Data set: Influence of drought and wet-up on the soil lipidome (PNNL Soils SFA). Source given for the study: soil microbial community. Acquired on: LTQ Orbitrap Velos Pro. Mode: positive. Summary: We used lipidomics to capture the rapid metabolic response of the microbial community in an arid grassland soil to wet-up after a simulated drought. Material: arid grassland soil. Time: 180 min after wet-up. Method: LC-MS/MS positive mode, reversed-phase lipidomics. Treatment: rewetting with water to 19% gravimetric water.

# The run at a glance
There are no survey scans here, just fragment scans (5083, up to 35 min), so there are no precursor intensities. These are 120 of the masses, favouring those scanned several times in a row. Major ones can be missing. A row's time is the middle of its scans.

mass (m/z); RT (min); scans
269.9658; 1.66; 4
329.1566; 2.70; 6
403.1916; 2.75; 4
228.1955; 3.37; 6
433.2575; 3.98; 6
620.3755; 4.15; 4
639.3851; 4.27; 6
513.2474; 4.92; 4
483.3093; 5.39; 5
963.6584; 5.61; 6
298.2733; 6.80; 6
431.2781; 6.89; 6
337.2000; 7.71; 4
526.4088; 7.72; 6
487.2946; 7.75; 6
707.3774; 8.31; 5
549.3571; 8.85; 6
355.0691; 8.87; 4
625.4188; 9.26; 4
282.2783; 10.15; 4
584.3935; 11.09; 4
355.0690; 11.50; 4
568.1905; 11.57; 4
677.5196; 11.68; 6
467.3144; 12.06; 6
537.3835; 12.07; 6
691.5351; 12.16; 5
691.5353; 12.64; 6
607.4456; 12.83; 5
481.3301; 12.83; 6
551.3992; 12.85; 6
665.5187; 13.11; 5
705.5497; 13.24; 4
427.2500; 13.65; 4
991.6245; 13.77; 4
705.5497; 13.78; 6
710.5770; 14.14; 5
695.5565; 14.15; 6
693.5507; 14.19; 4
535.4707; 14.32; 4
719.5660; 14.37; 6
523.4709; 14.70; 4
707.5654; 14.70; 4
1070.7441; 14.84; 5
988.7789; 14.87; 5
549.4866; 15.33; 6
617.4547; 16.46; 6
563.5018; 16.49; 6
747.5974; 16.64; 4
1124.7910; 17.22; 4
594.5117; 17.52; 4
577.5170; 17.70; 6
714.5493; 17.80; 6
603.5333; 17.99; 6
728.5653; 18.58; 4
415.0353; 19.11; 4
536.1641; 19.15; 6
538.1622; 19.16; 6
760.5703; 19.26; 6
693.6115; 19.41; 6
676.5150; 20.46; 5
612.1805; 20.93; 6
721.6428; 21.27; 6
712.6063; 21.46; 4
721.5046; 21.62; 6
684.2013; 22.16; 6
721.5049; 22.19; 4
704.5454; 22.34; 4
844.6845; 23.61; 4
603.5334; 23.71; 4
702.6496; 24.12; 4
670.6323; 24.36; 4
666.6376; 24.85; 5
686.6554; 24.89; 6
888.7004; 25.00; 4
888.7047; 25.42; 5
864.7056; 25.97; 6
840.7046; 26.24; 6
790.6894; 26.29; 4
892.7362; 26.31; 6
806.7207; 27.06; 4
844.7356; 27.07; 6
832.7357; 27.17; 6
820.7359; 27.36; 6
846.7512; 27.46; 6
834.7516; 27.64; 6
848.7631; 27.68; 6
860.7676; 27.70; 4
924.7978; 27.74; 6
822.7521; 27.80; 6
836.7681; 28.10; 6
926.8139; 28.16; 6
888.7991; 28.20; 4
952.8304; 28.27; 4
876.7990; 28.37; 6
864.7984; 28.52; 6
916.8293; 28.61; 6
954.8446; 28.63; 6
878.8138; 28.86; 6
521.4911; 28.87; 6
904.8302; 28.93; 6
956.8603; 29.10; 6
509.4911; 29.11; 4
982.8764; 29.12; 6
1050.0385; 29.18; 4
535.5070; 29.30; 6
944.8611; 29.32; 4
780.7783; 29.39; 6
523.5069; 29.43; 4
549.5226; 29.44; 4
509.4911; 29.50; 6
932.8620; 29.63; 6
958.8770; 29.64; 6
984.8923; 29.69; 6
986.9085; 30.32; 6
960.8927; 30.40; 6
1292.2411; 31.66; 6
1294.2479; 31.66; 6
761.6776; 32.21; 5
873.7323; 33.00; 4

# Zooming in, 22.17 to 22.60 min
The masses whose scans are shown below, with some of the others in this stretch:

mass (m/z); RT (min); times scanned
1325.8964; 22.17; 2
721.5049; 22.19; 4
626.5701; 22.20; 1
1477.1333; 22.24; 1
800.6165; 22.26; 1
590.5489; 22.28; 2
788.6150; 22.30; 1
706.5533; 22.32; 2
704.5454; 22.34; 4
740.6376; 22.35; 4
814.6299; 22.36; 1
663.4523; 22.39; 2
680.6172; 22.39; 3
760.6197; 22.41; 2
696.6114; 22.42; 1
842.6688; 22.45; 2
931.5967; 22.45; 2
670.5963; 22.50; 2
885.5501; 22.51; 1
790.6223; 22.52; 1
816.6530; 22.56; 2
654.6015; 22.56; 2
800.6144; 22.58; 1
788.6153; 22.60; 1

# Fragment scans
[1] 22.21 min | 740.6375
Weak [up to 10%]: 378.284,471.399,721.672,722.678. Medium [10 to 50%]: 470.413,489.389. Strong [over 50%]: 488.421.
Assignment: Ion formula probably C44H86NO7+. A better scan would help confirm this.

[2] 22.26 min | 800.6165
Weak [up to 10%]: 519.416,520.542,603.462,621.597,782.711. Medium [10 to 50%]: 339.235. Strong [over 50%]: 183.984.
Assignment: Ion formula probably C45H87NO8P+. A better scan would help confirm this. Some main peaks are unassigned, so the spectrum may be mixed.

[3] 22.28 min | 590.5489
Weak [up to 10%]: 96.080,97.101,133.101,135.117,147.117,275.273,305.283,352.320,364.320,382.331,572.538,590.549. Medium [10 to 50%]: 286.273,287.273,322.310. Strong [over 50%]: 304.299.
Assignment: Likely the lipid Cer 38:3;O2 (C38H71NO3, [M+H]+). Confidence 0.73.
Annotated peaks: 96.080 C6H10N+; 147.117 C11H15+; 286.273 C17H36NO2+; 287.273 C21H35+; 304.299 C21H38N+; 322.310 C21H40NO+; 352.320 C22H42NO2+; 382.331 C23H44NO3+; 572.538 C38H70NO2+ (loss of H2O); 590.549 C38H72NO3+ precursor

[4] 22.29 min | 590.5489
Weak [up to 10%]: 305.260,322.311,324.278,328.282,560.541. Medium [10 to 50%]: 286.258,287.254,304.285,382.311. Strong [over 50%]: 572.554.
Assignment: The ion is C38H72NO3+. A better scan would help confirm this. Some main peaks are unassigned, so the spectrum may be mixed.

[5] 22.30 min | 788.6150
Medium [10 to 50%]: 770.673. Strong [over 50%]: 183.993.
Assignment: Ion formula probably C44H87NO8P+. A better scan would help confirm this.

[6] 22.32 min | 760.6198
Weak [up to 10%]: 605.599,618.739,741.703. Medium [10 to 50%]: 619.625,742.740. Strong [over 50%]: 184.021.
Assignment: Ion formula probably C43H87NO7P+. A better scan would help confirm this. Some main peaks are unassigned, so the spectrum may be mixed.

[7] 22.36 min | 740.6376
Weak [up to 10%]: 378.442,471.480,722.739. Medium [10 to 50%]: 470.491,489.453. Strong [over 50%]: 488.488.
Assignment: The ion is C44H86NO7+. A better scan would help confirm this.

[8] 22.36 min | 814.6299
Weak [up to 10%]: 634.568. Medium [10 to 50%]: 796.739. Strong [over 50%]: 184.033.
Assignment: Ion formula probably C46H89NO8P+. A better scan would help confirm this.

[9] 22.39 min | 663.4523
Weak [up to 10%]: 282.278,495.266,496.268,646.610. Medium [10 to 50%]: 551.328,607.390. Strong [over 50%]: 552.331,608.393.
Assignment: C42H64O4P+; most likely C42H63O4P as [M+H]+. No structure assigned.

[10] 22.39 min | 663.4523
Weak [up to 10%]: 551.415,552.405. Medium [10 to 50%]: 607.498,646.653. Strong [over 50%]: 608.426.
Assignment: Ion formula probably C42H64O4P+. A better scan would help confirm this.

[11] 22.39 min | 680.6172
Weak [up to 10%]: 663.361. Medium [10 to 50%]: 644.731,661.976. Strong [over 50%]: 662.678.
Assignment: The ion is C42H82NO5+. A better scan would help confirm this. Some main peaks are unassigned, so the spectrum may be mixed.

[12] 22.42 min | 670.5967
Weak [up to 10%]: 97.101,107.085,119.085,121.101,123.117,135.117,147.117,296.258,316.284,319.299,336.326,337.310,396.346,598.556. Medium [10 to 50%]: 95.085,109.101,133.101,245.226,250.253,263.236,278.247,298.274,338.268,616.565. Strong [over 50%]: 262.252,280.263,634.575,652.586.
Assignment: A weak lead: Cer 40:1;O5, C40H79NO6, [M+H]+. Confidence 0.86.
Annotated peaks: 95.085 C7H11+; 97.101 C7H13+; 107.085 C8H11+; 109.101 C8H13+; 119.085 C9H11+; 121.101 C9H13+; 123.117 C9H15+; 133.101 C10H13+; 135.117 C10H15+; 147.117 C11H15+; 245.226 C18H29+; 250.253 C17H32N+; 262.252 C18H32N+; 263.236 C18H31O+; 278.247 C18H32NO+; 280.263 C18H34NO+; 296.258 C18H34NO2+; 298.274 C18H36NO2+; 316.284 C18H38NO3+; 319.299 C22H39O+; 336.326 C22H42NO+; 337.310 C22H41O2+; 338.268 C20H36NO3+; 396.346 C24H46NO3+; 598.556 C40H72NO2+; 616.565 C40H74NO3+ (loss of 3 H2O); 634.575 C40H76NO4+ (loss of 2 H2O); 652.586 C40H78NO5+ (loss of H2O)

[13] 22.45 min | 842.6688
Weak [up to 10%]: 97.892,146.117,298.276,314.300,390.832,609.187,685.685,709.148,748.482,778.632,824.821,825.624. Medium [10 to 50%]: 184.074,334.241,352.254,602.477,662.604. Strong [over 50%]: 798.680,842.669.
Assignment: C48H92NO10+; most likely C48H91NO10 as [M+H]+. No structure assigned. Confidence 0.77.
Annotated peaks: 146.117 C7H16NO2+; 662.604 C42H80NO4+; 798.680 C47H92NO8+ (loss of CO2); 842.669 C48H92NO10+ precursor

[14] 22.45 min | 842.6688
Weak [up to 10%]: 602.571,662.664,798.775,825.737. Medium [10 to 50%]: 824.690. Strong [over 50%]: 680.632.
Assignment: C48H92NO10+; most likely C48H91NO10 as [M+H]+. No structure assigned. A better scan would help confirm this. Confidence 0.75.
Annotated peaks: 602.571 C36H76NO5+; 680.632 C46H82NO2+

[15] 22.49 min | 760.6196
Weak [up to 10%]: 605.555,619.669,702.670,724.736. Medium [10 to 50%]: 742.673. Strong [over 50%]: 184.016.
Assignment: C43H87NO7P+; most likely C43H86NO7P as [M+H]+. No structure assigned. A better scan would help confirm this. Confidence 0.78.
Annotated peaks: 184.016 C7H7NO3P+

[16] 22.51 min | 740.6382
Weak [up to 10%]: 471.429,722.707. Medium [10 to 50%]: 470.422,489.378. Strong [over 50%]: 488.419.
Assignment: Ion formula probably C44H86NO7+. A better scan would help confirm this.

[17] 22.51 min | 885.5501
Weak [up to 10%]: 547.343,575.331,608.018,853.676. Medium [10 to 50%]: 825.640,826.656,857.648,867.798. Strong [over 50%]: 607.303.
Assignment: [M+H]+ of C55H72N4O6; a weak lead is Pheophytin-b, C=Cc1c(C)c2cc3nc(c4c5[nH]c(cc6nc(cc1[nH]2)C(C=O)=C6CC)c(C)c5C(=O)C4C(=O)OC)C(CCC(=O)OCC=C(C)CCCC(C)CCCC(C)CCCC(C)C)C3C or something close to it. Confidence 0.61. Likely class: Tetrapyrroles and derivatives. A better scan would help confirm this.
Annotated peaks: 575.331 C43H43O+; 607.303 C39H43O6+

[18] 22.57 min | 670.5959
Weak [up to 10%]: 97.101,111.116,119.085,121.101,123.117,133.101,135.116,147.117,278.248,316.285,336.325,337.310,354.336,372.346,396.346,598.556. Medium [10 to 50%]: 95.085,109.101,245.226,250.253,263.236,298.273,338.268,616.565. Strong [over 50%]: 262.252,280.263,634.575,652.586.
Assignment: A weak lead: Cer 40:1;O5, C40H79NO6, [M+H]+. Confidence 0.86.
Annotated peaks: 95.085 C7H11+; 97.101 C7H13+; 109.101 C8H13+; 111.116 C8H15+; 119.085 C9H11+; 121.101 C9H13+; 123.117 C9H15+; 133.101 C10H13+; 135.116 C10H15+; 147.117 C11H15+; 245.226 C18H29+; 250.253 C17H32N+; 262.252 C18H32N+; 263.236 C18H31O+; 278.248 C18H32NO+; 280.263 C18H34NO+; 298.273 C18H36NO2+; 316.285 C18H38NO3+; 336.325 C22H42NO+; 337.310 C22H41O2+; 338.268 C20H36NO3+; 354.336 C22H44NO2+; 372.346 C22H46NO3+; 396.346 C24H46NO3+; 598.556 C40H72NO2+; 616.565 C40H74NO3+ (loss of 3 H2O); 634.575 C40H76NO4+ (loss of 2 H2O); 652.586 C40H78NO5+ (loss of H2O)

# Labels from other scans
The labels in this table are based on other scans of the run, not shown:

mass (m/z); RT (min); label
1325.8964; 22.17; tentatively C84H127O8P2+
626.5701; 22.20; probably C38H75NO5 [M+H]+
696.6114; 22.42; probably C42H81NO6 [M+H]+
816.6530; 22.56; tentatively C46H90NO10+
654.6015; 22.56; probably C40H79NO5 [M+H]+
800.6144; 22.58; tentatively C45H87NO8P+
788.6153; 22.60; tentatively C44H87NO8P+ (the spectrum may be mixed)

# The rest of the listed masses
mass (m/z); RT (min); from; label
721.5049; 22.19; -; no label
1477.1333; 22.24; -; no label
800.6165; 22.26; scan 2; tentatively C45H87NO8P+ (the spectrum may be mixed)
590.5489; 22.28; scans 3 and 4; likely Cer 38:3;O2, C38H71NO3 [M+H]+
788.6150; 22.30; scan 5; tentatively C44H87NO8P+
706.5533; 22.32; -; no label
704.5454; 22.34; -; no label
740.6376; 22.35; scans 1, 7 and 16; tentatively C44H86NO7+
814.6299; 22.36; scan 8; tentatively C46H89NO8P+
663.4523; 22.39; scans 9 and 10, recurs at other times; probably C42H63O4P [M+H]+ (perhaps background, or a peak's tail)
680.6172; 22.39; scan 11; probably C42H82NO5+ (the spectrum may be mixed)
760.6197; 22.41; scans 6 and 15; probably C43H86NO7P [M+H]+
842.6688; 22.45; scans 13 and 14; probably C48H91NO10 [M+H]+
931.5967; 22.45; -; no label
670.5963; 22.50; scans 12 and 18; tentatively Cer 40:1;O5, C40H79NO6 [M+H]+
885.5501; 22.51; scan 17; tentatively Pheophytin-b or an isomer, C55H72N4O6 [M+H]+
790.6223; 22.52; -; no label